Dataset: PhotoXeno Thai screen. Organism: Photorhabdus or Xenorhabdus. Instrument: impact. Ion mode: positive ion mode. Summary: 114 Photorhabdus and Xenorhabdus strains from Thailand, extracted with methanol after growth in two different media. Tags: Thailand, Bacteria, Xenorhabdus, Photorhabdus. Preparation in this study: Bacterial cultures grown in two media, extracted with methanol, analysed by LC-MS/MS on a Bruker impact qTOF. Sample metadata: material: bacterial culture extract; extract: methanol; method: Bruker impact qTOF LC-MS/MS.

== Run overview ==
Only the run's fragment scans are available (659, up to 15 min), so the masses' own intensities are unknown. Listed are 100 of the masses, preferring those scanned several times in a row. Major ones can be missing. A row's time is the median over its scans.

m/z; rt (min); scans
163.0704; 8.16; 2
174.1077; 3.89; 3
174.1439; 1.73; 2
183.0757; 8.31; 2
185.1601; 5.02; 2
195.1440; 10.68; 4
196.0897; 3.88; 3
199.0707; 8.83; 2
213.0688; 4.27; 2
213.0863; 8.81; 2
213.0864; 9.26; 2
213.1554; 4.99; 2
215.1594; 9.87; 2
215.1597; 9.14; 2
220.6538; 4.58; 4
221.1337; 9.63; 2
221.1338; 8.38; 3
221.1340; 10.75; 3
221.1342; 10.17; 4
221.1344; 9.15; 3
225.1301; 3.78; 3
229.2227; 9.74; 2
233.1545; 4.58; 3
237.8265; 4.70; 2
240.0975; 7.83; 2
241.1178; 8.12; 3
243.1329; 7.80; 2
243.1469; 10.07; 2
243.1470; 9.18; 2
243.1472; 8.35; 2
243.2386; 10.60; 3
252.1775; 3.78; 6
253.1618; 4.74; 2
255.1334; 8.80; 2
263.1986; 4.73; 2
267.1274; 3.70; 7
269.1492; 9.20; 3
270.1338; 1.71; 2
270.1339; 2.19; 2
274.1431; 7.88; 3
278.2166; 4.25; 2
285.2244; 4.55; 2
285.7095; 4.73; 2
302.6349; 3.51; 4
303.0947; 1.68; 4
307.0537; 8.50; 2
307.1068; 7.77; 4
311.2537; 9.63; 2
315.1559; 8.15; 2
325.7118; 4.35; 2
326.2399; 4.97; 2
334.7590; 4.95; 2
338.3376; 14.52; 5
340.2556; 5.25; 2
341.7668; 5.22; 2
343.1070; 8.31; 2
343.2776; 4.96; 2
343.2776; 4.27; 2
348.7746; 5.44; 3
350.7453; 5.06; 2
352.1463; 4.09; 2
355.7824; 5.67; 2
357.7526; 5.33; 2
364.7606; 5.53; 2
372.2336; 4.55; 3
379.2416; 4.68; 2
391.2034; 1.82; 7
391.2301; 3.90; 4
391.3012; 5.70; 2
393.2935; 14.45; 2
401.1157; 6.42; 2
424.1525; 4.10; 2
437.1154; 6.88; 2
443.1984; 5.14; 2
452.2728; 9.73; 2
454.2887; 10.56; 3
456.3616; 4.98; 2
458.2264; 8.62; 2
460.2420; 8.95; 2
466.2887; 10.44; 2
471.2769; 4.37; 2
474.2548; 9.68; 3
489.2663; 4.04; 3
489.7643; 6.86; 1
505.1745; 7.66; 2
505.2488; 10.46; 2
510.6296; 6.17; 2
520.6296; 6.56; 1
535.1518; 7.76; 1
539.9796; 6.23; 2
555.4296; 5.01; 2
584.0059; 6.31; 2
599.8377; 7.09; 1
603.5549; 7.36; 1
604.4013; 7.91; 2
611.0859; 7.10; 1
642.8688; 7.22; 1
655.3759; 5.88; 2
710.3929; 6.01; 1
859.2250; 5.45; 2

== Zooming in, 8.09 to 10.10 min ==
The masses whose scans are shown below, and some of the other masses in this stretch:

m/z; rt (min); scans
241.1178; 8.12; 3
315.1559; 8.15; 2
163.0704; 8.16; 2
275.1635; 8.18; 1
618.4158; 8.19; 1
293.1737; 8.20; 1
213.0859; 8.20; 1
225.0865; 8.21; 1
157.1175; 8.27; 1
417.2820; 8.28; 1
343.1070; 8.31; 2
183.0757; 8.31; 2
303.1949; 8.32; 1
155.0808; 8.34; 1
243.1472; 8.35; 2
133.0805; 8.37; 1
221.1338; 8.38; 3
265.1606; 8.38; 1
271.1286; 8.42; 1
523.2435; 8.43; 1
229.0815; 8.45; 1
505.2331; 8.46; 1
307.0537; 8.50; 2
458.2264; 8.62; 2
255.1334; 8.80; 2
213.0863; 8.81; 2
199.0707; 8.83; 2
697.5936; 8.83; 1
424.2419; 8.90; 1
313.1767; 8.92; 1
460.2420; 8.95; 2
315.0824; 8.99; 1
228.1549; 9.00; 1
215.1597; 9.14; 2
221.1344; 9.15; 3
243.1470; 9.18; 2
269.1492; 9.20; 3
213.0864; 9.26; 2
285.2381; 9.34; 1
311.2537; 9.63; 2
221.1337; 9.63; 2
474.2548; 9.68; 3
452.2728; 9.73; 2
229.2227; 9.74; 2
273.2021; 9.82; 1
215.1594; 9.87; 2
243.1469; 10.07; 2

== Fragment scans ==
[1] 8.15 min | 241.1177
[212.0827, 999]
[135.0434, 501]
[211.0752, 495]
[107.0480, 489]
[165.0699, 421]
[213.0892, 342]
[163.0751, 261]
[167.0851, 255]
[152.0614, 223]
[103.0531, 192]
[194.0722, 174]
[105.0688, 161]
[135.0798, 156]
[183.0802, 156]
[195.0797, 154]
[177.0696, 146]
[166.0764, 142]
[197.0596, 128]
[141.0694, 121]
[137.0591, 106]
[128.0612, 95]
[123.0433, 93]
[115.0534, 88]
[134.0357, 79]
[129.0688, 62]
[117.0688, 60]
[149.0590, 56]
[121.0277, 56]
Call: Ion formula probably C16H17O2+. Possibly formed in the source.
Fragment ions:
- 213.0892 = C14H13O2+ loss of C2H4
- 211.0752 = C14H11O2+ loss of C2H6
- 197.0596 = C13H9O2+ loss of C3H8
- 195.0797 = C14H11O+ loss of C2H6O
- 183.0802 = C13H11O+ loss of C3H6O
- 177.0696 = C14H9+
- 167.0851 = C13H11+ loss of C3H6O2
- 165.0699 = C13H9+ loss of C3H8O2
- 163.0751 = C10H11O2+ loss of C6H6
- 149.0590 = C9H9O2+ loss of C7H8
- 141.0694 = C11H9+
- 137.0591 = C8H9O2+
- 135.0798 = C9H11O+
- 135.0434 = C8H7O2+
- 129.0688 = C10H9+
- 123.0433 = C7H7O2+
- 121.0277 = C7H5O2+
- 117.0688 = C9H9+
- 115.0534 = C9H7+
- 107.0480 = C7H7O+
- 105.0688 = C8H9+
- 103.0531 = C8H7+

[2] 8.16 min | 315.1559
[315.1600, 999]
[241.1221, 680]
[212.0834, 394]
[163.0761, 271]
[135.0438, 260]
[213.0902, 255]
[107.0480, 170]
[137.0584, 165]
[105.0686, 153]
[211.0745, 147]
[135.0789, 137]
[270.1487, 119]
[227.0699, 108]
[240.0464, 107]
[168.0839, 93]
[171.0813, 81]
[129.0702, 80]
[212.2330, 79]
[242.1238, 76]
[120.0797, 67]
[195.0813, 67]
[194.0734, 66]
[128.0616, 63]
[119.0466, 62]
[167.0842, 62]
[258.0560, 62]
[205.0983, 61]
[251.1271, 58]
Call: Ion formula probably C19H23O4+.
Fragment ions:
- 315.1600 = C19H23O4+ (precursor)
- 251.1271 = C14H19O4+ loss of C5H4
- 241.1221 = C16H17O2+ loss of C3H6O2
- 227.0699 = C14H11O3+ loss of C5H12O
- 213.0902 = C14H13O2+
- 211.0745 = C14H11O2+
- 205.0983 = C16H13+
- 195.0813 = C14H11O+
- 171.0813 = C12H11O+
- 167.0842 = C13H11+
- 163.0761 = C10H11O2+
- 137.0584 = C8H9O2+
- 135.0789 = C9H11O+
- 135.0438 = C8H7O2+
- 129.0702 = C10H9+
- 119.0466 = C8H7O+
- 107.0480 = C7H7O+
- 105.0686 = C8H9+

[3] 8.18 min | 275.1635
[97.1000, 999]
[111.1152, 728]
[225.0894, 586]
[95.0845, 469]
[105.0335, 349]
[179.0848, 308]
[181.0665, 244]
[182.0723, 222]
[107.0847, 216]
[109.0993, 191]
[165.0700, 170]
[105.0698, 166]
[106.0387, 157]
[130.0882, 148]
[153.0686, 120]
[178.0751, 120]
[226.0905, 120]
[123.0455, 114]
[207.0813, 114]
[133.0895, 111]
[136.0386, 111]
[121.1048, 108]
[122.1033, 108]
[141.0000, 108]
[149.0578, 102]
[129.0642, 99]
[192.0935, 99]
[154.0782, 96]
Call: Ion formula probably C17H23O3+. A better scan would help confirm this.
Fragment ions:
- 179.0848 = C14H11+
- 149.0578 = C9H9O2+
- 111.1152 = C8H15+
- 109.0993 = C8H13+
- 107.0847 = C8H11+
- 105.0698 = C8H9+
- 105.0335 = C7H5O+
- 97.1000 = C7H13+
- 95.0845 = C7H11+

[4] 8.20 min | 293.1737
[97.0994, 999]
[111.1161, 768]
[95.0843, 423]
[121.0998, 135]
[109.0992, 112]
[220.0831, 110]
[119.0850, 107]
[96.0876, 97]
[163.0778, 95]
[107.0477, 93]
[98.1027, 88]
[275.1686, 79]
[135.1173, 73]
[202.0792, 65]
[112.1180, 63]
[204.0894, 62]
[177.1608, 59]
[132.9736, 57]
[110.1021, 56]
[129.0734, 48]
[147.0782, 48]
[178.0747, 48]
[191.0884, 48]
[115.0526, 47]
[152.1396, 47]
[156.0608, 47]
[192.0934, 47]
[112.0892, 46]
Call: Ranked ion formulas (unconfirmed): C18H21N4+ 0.53. Top candidate: [M+H]+ of C18H20N4. Under C18H21N4+: peaks explained: 220.0831 C14H10N3+, 135.1173 C10H15+, 121.0998 C9H13+, 119.0850 C9H11+, 115.0526 C9H7+, 111.1161 C8H15+, 109.0992 C8H13+, 97.0994 C7H13+, 95.0843 C7H11+.

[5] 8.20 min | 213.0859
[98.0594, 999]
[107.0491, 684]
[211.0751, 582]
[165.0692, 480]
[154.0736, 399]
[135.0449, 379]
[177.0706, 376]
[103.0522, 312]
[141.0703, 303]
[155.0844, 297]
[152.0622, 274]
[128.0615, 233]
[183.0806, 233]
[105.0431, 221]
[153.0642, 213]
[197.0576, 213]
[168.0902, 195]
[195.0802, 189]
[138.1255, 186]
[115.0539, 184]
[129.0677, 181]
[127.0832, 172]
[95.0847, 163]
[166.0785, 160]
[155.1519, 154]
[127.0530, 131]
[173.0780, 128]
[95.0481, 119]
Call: The ion at 107.0491 would be the monomer if this is a proton-bound dimer. Neutral losses: C2H4O2 to 153.0642.

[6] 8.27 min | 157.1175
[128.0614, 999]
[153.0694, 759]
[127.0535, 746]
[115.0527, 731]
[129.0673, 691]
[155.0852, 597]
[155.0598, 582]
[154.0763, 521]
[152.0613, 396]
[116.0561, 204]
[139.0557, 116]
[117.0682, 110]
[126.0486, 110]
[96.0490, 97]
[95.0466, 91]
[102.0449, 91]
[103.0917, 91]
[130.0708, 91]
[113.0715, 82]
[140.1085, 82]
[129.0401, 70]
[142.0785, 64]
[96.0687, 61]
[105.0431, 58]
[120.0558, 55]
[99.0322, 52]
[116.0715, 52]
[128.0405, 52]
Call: No annotation.

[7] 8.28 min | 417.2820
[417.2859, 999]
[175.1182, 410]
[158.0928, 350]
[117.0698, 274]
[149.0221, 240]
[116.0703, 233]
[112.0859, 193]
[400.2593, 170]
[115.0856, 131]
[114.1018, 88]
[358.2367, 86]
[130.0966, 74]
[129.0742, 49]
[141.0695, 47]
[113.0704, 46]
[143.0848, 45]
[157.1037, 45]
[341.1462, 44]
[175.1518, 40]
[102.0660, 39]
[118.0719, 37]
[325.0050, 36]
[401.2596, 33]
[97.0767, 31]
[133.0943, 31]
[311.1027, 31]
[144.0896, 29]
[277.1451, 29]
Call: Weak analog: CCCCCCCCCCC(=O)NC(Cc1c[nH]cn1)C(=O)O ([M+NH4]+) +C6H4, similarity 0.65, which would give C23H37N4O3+. Ranked ion formulas (unconfirmed): C23H37N4O3+ 0.53; C21H38N4NaO3+ 0.18. Under C23H37N4O3+: fragments: 400.2593 C23H34N3O3+, 358.2367 C22H32NO3+, 175.1182 C6H15N4O2+, 149.0221 C8H5O3+, 143.0848 C11H11+, 141.0695 C11H9+, 130.0966 C5H12N3O+, 117.0698 C9H9+, 116.0703 C5H10NO2+, 115.0856 C5H11N2O+, 114.1018 C5H12N3+, 113.0704 C5H9N2O+, 112.0859 C5H10N3+, 102.0660 C3H8N3O+, 97.0767 C5H9N2+. Neutral losses: NH3 to 400.2593.

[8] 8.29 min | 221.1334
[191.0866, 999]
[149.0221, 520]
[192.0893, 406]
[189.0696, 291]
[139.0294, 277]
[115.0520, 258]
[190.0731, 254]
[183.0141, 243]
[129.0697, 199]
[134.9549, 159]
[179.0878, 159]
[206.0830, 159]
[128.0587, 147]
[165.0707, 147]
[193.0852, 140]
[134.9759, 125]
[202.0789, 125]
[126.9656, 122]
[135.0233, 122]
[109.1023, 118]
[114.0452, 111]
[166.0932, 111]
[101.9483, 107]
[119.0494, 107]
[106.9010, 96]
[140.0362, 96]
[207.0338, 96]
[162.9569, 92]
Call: Neutral losses: C3H6 to 179.0878, C4H8 to 165.0707.

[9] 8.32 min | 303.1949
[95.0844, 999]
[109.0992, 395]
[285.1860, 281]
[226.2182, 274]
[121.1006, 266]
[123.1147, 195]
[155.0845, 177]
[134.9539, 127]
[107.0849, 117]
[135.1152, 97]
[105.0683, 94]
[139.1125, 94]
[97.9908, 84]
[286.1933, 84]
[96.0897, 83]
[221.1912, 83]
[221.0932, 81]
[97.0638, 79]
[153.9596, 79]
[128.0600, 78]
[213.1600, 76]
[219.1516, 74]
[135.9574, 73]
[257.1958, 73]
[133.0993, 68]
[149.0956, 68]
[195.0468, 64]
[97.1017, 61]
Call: Ion formula probably C19H27O3+. A better scan would help confirm this.
Fragment ions:
- 285.1860 = C19H25O2+ loss of H2O
- 221.1912 = C15H25O+ loss of C4H2O2
- 155.0845 = C12H11+
- 149.0956 = C10H13O+
- 139.1125 = C9H15O+
- 135.1152 = C10H15+
- 133.0993 = C10H13+
- 123.1147 = C9H15+
- 121.1006 = C9H13+
- 109.0992 = C8H13+
- 107.0849 = C8H11+
- 105.0683 = C8H9+
- 97.1017 = C7H13+
- 97.0638 = C6H9O+
- 95.0844 = C7H11+

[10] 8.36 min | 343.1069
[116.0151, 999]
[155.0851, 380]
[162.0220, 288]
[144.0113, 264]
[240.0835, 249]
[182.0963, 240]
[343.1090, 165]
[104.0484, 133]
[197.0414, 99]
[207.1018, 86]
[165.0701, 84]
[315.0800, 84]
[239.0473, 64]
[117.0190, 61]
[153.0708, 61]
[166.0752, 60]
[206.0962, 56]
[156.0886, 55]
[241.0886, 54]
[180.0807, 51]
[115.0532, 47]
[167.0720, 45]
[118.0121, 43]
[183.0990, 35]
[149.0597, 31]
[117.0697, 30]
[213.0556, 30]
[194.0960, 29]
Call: Ion formula probably C18H19N2O3S+.
Fragment ions:
- 343.1090 = C18H19N2O3S+ (precursor)
- 315.0800 = C16H15N2O3S+ loss of C2H4
- 240.0835 = C15H14NS+
- 239.0473 = C10H11N2O3S+
- 207.1018 = C12H15O3+
- 197.0414 = C13H9S+
- 182.0963 = C13H12N+
- 180.0807 = C13H10N+
- 162.0220 = C5H8NO3S+
- 155.0851 = C12H11+
- 144.0113 = C5H6NO2S+
- 116.0151 = C4H6NOS+
- 115.0532 = C9H7+
- 104.0484 = C7H6N+

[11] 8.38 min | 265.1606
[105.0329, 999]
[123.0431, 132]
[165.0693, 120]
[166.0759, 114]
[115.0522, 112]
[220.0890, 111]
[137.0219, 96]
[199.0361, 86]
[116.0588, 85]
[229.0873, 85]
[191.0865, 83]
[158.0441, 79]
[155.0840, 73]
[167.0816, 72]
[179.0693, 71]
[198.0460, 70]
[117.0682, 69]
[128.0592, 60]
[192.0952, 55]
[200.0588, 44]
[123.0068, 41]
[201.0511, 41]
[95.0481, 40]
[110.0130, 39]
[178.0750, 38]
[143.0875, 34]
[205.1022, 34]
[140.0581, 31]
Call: Ranked ion formulas (unconfirmed): C12H25O6+ 0.10.

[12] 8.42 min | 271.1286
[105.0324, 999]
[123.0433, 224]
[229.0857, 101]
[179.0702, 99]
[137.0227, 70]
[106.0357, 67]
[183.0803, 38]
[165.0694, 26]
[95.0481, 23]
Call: Ion formula probably C15H20NaO3+.
Fragment ions:
- 179.0702 = C10H11O3+ loss of C5H9Na
- 137.0227 = C7H5O3+
- 123.0433 = C7H7O2+
- 105.0324 = C7H5O+

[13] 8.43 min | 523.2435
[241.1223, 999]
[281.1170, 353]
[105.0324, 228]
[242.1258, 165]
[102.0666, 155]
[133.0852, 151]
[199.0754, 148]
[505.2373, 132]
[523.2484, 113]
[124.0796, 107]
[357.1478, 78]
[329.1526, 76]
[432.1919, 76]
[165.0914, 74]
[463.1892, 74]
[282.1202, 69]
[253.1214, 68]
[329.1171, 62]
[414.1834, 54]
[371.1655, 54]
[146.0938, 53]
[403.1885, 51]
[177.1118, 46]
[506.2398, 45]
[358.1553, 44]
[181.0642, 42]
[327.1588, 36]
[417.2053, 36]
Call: Ranked ion formulas (unconfirmed): C26H39N2O7S+ 0.09. Neutral losses: H2O to 505.2373.

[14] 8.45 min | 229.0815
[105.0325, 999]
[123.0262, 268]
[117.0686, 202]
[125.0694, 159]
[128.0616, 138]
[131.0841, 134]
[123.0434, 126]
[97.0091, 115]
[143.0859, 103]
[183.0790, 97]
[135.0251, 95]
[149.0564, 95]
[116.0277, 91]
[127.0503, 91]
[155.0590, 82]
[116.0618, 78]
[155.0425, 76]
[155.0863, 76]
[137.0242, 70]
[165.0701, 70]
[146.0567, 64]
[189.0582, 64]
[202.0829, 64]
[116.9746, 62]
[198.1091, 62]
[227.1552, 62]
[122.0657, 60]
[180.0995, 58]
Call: Ion C14H13O3+, likely [M+H]+ of C14H12O3; structure open. A better scan would help confirm this.
Fragment ions:
- 183.0790 = C13H11O+ loss of CH2O2
- 165.0701 = C13H9+ loss of CH2O2 + H2O
- 155.0863 = C12H11+ loss of C2H2O3
- 143.0859 = C11H11+ loss of C3H2O3
- 137.0242 = C7H5O3+ loss of C7H8
- 131.0841 = C10H11+ loss of C4H2O3
- 123.0434 = C7H7O2+
- 117.0686 = C9H9+
- 105.0325 = C7H5O+

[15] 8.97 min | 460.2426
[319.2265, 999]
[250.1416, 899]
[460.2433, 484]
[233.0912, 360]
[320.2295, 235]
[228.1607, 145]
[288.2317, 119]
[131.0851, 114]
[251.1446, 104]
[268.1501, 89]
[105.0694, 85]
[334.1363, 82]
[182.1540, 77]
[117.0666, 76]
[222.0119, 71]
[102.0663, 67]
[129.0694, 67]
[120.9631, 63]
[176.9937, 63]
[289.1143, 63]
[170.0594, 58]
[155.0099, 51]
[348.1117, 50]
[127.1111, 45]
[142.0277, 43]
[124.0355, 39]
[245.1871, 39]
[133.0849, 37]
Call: Ion C20H40NNaO7P+, likely [M+Na]+ of C20H40NO7P; structure open.
Fragment ions:
- 460.2433 = C20H40NNaO7P+ (precursor)
- 289.1143 = C11H23NaO5P+
- 288.2317 = C19H30NO+
- 222.0119 = C4H10NNaO6P+
- 182.1540 = C11H20NO+
- 170.0594 = C11H8NO+
- 131.0851 = C10H11+
- 129.0694 = C10H9+
- 127.1111 = C8H15O+
- 105.0694 = C8H9+

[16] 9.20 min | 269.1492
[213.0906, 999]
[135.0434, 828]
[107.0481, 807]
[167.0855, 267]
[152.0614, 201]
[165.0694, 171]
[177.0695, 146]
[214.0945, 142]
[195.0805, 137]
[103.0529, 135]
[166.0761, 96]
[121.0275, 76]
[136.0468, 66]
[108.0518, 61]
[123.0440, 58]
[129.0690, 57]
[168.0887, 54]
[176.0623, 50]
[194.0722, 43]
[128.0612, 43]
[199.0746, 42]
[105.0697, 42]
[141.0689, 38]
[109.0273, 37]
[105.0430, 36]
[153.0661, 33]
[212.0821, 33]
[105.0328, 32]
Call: Ion formula probably C18H21O2+. A better scan would help confirm this.
Fragment ions:
- 213.0906 = C14H13O2+ loss of C4H8
- 199.0746 = C13H11O2+ loss of C5H10
- 195.0805 = C14H11O+ loss of C4H10O
- 167.0855 = C13H11+
- 165.0694 = C13H9+
- 135.0434 = C8H7O2+
- 129.0690 = C10H9+
- 123.0440 = C7H7O2+
- 121.0275 = C7H5O2+
- 107.0481 = C7H7O+
- 105.0697 = C8H9+
- 103.0529 = C8H7+

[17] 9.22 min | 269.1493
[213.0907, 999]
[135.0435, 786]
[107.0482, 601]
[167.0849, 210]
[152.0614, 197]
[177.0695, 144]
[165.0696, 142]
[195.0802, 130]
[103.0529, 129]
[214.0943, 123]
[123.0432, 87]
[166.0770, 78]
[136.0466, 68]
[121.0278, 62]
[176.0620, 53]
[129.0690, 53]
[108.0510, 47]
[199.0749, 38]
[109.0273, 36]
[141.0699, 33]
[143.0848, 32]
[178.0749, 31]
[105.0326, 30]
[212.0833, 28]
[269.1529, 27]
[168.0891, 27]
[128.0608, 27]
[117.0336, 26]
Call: Ion formula probably C18H21O2+. A better scan would help confirm this.
Fragment ions:
- 269.1529 = C18H21O2+ (precursor)
- 213.0907 = C14H13O2+ loss of C4H8
- 195.0802 = C14H11O+ loss of C4H10O
- 167.0849 = C13H11+
- 165.0696 = C13H9+
- 135.0435 = C8H7O2+
- 129.0690 = C10H9+
- 123.0432 = C7H7O2+
- 121.0278 = C7H5O2+
- 107.0482 = C7H7O+
- 103.0529 = C8H7+

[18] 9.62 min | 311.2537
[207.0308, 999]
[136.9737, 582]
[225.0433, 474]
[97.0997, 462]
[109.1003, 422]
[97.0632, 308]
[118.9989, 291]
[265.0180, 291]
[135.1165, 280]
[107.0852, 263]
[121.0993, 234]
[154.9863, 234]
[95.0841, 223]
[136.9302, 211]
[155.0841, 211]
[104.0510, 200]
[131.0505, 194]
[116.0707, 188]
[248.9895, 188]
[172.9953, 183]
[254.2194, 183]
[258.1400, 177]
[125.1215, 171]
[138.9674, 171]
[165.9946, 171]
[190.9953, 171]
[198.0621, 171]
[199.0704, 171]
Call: Ion formula probably C19H35O3+. A better scan would help confirm this. Some main peaks are unassigned, so the spectrum may be mixed.

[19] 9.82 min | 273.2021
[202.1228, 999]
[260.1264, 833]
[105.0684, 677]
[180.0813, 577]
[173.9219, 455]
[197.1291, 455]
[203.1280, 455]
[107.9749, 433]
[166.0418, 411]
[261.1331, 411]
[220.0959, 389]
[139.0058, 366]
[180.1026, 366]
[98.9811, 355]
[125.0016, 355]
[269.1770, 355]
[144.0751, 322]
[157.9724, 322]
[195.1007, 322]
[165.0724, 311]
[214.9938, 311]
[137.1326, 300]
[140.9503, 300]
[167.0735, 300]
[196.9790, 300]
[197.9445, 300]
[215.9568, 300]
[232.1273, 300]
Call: Low-mass fragments fit 137.1326 C10H17+.

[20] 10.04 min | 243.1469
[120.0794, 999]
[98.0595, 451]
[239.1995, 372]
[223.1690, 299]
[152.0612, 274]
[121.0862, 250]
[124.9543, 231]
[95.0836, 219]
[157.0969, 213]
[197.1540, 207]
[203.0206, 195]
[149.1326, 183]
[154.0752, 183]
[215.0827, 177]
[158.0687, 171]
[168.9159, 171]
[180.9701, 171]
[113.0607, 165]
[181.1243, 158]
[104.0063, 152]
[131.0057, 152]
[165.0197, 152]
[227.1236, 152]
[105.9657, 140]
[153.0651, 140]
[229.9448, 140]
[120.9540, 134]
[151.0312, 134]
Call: Low-mass fragments fit 149.1326 C11H17+.

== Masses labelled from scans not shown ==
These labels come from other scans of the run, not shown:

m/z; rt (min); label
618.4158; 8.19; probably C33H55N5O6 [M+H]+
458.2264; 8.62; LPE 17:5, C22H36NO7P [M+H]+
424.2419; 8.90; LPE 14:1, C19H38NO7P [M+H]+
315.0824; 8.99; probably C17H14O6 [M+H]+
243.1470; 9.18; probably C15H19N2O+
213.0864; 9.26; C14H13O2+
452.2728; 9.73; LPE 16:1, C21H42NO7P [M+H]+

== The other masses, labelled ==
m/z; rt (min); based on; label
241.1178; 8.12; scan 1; tentatively C16H17O2+
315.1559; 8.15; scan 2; tentatively C19H23O4+
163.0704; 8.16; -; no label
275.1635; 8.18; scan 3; tentatively C17H23O3+
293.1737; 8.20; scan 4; no label
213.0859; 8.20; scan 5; no label
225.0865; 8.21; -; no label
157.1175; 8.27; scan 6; no label
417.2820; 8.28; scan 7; no label
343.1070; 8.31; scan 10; tentatively C18H19N2O3S+
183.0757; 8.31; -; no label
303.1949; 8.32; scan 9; tentatively C19H27O3+
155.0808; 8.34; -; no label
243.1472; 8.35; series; likely a PEG-type polymer or detergent, one of a series with steps of C2H4O
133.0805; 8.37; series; likely a PEG-type polymer or detergent, one of a series with steps of C2H4O
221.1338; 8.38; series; likely a PEG-type polymer or detergent, one of a series with steps of C2H4O
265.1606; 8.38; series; likely a PEG-type polymer or detergent, one of a series with steps of C2H4O
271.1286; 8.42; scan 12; tentatively C15H20NaO3+
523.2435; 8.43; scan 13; no label
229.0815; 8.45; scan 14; probably C14H12O3 [M+H]+
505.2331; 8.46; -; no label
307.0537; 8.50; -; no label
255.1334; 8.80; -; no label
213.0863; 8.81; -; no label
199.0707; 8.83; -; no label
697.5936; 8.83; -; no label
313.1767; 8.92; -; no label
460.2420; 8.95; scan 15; probably C20H40NO7P [M+Na]+
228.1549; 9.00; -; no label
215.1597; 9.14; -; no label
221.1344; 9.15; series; likely a PEG-type polymer or detergent, one of a series with steps of C2H4O
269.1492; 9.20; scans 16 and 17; tentatively C18H21O2+
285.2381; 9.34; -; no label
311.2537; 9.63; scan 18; tentatively C19H35O3+ (the spectrum may be mixed)
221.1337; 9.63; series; likely a PEG-type polymer or detergent, one of a series with steps of C2H4O
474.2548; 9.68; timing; probably [M+Na]+ of the molecule that gives 452.2728 (LPE 16:1)
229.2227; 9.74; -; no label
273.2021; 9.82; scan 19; no label
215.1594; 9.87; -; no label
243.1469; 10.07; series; likely a PEG-type polymer or detergent, one of a series with steps of C2H4O

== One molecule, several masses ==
- At 9.73 min, 2 masses probably come from one molecule, LPE 16:1 (C21H42NO7P): 452.2728 [M+H]+ and 474.2548 [M+Na]+.